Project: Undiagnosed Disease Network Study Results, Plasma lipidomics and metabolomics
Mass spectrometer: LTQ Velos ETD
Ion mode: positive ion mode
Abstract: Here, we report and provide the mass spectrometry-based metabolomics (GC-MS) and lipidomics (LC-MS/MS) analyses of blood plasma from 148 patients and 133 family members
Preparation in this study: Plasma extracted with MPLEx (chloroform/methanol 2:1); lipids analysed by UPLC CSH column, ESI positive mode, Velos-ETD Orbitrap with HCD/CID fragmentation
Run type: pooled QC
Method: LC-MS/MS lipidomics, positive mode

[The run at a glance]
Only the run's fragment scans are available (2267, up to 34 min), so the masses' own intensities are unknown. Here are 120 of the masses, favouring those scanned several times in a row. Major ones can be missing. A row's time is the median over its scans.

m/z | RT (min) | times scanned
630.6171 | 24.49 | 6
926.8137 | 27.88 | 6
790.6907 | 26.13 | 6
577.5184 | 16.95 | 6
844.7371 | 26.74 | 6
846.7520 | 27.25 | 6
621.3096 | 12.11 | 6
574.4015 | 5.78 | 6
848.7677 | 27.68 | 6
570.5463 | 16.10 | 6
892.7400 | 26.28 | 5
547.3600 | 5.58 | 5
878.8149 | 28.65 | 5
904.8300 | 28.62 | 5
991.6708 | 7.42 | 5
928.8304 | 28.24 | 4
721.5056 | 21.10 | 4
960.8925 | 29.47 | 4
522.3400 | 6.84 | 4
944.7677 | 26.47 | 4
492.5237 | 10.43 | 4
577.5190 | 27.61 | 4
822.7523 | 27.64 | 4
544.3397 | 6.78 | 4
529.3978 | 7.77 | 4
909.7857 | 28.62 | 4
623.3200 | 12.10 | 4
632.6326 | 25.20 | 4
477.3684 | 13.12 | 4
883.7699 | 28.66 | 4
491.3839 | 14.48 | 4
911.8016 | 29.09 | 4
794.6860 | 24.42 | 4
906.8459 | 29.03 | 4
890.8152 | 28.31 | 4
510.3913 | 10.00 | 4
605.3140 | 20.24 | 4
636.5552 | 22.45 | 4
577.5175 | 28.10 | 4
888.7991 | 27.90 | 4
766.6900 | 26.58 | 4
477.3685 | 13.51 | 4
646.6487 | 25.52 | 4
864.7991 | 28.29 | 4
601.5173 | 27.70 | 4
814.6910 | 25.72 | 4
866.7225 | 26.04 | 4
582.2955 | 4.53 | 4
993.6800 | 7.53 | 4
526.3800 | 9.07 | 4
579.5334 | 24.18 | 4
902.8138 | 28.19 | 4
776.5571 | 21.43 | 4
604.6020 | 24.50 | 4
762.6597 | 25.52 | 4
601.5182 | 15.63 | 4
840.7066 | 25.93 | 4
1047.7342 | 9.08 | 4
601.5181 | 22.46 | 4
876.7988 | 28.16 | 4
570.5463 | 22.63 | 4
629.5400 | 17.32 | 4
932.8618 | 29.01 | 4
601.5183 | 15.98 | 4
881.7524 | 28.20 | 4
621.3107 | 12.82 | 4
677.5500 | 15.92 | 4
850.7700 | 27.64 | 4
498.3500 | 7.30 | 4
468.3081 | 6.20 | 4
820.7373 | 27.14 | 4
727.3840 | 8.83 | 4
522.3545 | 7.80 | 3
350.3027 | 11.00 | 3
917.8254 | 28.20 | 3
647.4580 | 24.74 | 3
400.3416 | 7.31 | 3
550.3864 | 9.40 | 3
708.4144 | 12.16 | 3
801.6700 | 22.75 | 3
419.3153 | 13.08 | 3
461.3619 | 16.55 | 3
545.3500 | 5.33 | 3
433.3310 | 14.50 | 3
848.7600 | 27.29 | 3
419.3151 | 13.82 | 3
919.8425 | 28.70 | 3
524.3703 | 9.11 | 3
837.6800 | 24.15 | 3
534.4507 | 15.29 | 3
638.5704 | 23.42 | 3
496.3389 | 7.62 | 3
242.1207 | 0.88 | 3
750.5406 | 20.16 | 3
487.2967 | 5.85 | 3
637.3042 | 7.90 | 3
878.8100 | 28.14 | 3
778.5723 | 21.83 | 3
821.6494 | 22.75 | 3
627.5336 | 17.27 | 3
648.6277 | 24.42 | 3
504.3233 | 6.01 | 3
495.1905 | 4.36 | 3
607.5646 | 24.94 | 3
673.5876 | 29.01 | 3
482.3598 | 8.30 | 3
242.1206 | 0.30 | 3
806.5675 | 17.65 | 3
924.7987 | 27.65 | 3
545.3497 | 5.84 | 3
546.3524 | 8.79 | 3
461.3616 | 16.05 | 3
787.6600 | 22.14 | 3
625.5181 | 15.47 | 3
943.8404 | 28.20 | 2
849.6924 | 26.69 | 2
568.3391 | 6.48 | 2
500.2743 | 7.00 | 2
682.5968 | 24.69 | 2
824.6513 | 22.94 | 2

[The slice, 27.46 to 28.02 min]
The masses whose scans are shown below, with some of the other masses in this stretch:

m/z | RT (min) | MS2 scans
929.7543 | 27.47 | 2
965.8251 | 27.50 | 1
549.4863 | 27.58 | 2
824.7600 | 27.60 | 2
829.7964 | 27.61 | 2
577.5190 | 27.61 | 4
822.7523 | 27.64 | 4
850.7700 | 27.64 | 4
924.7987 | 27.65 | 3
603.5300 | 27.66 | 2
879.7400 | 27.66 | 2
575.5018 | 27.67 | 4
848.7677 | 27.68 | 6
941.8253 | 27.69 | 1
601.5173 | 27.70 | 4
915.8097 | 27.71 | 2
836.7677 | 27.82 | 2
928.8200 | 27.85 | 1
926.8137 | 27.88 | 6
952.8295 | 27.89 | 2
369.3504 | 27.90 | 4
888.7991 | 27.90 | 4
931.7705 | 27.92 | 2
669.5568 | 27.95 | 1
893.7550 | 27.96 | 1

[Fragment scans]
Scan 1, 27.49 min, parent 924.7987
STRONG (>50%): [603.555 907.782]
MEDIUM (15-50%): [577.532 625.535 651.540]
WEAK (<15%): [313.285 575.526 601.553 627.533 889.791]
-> Ion formula probably C59H106NO6+.

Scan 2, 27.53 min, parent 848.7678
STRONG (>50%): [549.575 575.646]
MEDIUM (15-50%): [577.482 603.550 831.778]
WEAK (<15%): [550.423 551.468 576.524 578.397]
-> Ion formula probably C53H102NO6+.

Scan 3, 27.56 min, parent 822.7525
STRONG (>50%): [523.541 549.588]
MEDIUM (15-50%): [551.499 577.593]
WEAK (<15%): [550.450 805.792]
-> The ion is C51H100NO6+. A better scan would help confirm this.

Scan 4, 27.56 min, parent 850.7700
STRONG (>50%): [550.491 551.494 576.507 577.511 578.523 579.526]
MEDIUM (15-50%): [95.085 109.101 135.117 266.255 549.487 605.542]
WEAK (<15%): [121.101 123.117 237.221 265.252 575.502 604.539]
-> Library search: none. No formula scored well. Low-mass fragments fit 135.117 C10H15+, 123.117 C9H15+, 121.101 C9H13+, 109.101 C8H13+, 95.085 C7H11+.

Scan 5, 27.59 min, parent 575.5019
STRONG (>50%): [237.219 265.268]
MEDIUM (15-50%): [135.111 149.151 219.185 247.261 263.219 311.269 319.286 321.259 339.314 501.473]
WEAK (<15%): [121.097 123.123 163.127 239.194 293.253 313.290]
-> Ion formula probably C37H67O4+. Much of the strong signal is not assigned to this ion.

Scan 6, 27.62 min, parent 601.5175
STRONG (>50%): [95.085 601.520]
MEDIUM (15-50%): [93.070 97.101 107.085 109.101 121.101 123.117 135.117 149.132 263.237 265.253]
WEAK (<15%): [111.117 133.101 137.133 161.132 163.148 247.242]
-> Ion formula probably C39H69O4+.
Peak assignments: 601.520 C39H69O4+ precursor; 265.253 C18H33O+; 263.237 C18H31O+; 247.242 C18H31+; 163.148 C12H19+; 161.132 C12H17+; 149.132 C11H17+; 137.133 C10H17+; 135.117 C10H15+; 133.101 C10H13+; 123.117 C9H15+; 121.101 C9H13+; 111.117 C8H15+; 109.101 C8H13+; 107.085 C8H11+; 97.101 C7H13+; 95.085 C7H11+; 93.070 C7H9+

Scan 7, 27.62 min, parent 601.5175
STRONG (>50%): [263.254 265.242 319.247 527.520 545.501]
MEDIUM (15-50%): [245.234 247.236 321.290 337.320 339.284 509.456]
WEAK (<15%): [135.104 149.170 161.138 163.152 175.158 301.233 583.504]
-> Ion formula probably C39H69O4+. Much of the strong signal is not assigned to this ion.

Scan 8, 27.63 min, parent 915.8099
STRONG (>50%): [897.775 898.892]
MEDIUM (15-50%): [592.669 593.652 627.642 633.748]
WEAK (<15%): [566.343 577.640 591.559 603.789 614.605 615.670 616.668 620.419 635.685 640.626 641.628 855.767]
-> Ion formula probably C57H107N2O6+. This ion alone may not settle the call.

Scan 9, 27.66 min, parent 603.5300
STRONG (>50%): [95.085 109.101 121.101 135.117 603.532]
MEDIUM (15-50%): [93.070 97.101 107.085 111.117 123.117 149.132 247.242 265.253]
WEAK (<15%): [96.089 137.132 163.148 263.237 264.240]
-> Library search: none. Candidate ion formulas, none certain: C34H71N2O6+ 0.75. Under C34H71N2O6+: fragment formulas: 265.253 C18H33O+, 263.237 C18H31O+, 247.242 C18H31+, 163.148 C12H19+, 149.132 C11H17+, 137.132 C10H17+, 135.117 C10H15+, 123.117 C9H15+, 121.101 C9H13+, 111.117 C8H15+, 109.101 C8H13+, 107.085 C8H11+, 97.101 C7H13+, 95.085 C7H11+, 93.070 C7H9+.

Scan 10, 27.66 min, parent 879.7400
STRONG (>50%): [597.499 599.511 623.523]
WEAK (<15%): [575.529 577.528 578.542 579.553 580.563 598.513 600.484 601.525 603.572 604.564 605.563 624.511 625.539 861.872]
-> Ion formula probably C55H100NaO6+. A better scan would help confirm this.

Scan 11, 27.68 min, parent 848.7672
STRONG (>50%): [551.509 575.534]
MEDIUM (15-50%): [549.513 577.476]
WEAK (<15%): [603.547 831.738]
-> The ion is C53H102NO6+. A better scan would help confirm this.

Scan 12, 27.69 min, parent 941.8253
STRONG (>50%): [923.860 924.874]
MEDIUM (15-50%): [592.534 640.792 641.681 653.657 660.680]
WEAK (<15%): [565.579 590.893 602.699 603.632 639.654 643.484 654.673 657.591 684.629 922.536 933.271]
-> The ion is C59H109N2O6+. This ion alone may not settle the call.

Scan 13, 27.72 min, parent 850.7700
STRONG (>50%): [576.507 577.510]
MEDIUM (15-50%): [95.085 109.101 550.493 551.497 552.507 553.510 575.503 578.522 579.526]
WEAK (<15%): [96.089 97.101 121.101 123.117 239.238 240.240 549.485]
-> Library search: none. No formula scored well. Low-mass fragments fit 123.117 C9H15+, 121.101 C9H13+, 109.101 C8H13+, 97.101 C7H13+, 95.085 C7H11+.

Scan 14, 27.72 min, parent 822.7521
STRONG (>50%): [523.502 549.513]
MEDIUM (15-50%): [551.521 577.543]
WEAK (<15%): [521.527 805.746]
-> Ion formula probably C51H100NO6+.
Peak assignments: 521.527 C35H69O2+

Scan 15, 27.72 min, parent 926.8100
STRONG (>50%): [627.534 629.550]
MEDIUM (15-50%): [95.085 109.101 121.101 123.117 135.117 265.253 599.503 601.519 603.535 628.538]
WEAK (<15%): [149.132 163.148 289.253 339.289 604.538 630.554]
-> Ion formula probably C59H106NO6+.

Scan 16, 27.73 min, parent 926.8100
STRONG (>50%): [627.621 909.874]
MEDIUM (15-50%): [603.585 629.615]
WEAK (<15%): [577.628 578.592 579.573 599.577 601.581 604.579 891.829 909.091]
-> Ion formula probably C59H106NO6+. The selected precursor is its M+2 isotope peak.

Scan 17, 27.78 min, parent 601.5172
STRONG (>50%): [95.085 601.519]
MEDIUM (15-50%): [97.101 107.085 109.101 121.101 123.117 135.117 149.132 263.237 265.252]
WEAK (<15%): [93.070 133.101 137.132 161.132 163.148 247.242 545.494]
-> C39H69O4+; most likely C39H70O5 as [M+H-H2O]+. No structure assigned.
Peak assignments: 601.519 C39H69O4+ precursor; 545.494 C36H65O3+; 265.252 C18H33O+; 263.237 C18H31O+; 247.242 C18H31+; 163.148 C12H19+; 161.132 C12H17+; 149.132 C11H17+; 137.132 C10H17+; 135.117 C10H15+; 133.101 C10H13+; 123.117 C9H15+; 121.101 C9H13+; 109.101 C8H13+; 107.085 C8H11+; 97.101 C7H13+; 95.085 C7H11+; 93.070 C7H9+

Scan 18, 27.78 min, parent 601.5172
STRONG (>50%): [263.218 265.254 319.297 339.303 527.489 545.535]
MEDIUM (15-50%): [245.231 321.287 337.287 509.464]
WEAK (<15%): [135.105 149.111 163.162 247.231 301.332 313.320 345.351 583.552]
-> Ion formula probably C39H69O4+.

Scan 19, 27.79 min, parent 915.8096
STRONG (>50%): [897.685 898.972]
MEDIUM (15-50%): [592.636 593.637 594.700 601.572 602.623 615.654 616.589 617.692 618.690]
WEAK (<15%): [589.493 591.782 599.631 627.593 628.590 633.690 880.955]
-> Ion formula probably C57H107N2O6+. This ion alone may not settle the call.

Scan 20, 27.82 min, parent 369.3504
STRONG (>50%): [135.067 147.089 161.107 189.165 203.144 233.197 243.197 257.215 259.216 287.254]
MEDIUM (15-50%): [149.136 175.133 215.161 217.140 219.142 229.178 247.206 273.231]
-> The ion is C27H45+. A better scan would help confirm this. Much of the strong signal is not assigned to this ion.

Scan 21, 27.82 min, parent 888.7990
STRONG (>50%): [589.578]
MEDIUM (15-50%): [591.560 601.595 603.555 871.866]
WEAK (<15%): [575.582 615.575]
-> Ion formula probably C56H106NO6+.
Peak assignments: 603.555 C36H75O6+

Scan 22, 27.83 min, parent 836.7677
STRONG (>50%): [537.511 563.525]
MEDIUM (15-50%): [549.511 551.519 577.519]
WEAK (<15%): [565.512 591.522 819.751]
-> Ion formula probably C52H102NO6+.
Peak assignments: 577.519 C37H69O4+

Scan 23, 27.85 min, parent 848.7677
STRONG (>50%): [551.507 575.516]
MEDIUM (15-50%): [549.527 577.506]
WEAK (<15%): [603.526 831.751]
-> The ion is C53H102NO6+.

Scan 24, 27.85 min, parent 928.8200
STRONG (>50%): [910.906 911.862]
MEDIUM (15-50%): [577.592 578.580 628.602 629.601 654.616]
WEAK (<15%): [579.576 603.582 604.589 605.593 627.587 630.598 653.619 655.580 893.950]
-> The ion is C59H108NO6+. The selected precursor is its M+2 isotope peak.

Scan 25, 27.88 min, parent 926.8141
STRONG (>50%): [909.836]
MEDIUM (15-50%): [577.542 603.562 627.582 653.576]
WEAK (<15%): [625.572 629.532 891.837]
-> The ion is C59H108NO6+. A better scan would help confirm this.

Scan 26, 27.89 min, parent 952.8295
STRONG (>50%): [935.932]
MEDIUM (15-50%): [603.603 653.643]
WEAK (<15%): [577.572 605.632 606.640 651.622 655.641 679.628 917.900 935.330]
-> Ion formula probably C61H110NO6+.

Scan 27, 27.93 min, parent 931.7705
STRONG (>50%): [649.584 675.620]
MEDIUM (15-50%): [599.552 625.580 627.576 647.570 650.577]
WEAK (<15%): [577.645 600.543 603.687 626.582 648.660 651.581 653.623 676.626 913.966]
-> The ion is C59H104NaO6+. A better scan would help confirm this.

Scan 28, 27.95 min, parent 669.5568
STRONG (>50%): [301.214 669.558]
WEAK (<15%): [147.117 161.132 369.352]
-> Tentatively the lipid CE 18:3 (C45H74O2, [M+Na]+).
Peak assignments: 669.558 C45H74NaO2+ precursor; 369.352 C27H45+; 301.214 C18H30NaO2+; 161.132 C12H17+; 147.117 C11H15+

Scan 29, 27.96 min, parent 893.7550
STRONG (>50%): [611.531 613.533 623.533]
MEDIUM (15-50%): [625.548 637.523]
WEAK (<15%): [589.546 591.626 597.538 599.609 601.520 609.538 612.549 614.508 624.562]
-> Ion formula probably C56H102NaO6+. A better scan would help confirm this.

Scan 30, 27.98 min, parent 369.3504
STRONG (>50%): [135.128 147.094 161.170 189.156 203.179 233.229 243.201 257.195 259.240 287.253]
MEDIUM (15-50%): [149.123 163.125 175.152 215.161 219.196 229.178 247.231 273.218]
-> Ion formula probably C27H45+. A better scan would help confirm this. Much of the strong signal is not assigned to this ion.

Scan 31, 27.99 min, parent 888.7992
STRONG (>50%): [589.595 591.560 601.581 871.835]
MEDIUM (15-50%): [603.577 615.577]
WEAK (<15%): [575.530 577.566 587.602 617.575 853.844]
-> Ion formula probably C56H106NO6+.

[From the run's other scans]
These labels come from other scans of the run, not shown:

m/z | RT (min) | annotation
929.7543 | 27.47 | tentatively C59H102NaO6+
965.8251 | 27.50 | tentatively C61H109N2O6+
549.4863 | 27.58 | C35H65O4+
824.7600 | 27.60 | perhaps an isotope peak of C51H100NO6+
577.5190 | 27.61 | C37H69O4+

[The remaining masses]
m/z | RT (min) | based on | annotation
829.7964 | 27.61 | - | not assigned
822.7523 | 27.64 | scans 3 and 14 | probably C51H100NO6+
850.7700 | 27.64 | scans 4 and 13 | not assigned
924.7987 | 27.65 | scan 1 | tentatively C59H106NO6+
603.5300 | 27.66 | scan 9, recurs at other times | not assigned (perhaps background, or a peak's tail)
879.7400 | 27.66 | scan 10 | tentatively C55H100NaO6+
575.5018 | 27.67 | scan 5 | tentatively C37H67O4+ (the spectrum may be mixed)
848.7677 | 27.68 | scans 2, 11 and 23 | tentatively C53H102NO6+
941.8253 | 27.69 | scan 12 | probably C59H109N2O6+
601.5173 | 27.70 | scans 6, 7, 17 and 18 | probably C39H70O5 [M+H-H2O]+
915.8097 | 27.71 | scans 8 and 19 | tentatively C57H107N2O6+
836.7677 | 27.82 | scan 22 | tentatively C52H102NO6+
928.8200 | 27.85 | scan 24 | perhaps an isotope peak of C59H108NO6+
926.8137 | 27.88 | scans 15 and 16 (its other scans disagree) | perhaps an isotope peak of C59H106NO6+
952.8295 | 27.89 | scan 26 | tentatively C61H110NO6+
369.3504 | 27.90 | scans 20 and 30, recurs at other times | probably C27H45+ (the spectrum may be mixed) (perhaps background, or a peak's tail)
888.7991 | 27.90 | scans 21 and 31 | tentatively C56H106NO6+
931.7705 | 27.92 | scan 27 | probably C59H104NaO6+
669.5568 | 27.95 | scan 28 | tentatively CE 18:3, C45H74O2 [M+Na]+
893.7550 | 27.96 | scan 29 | tentatively C56H102NaO6+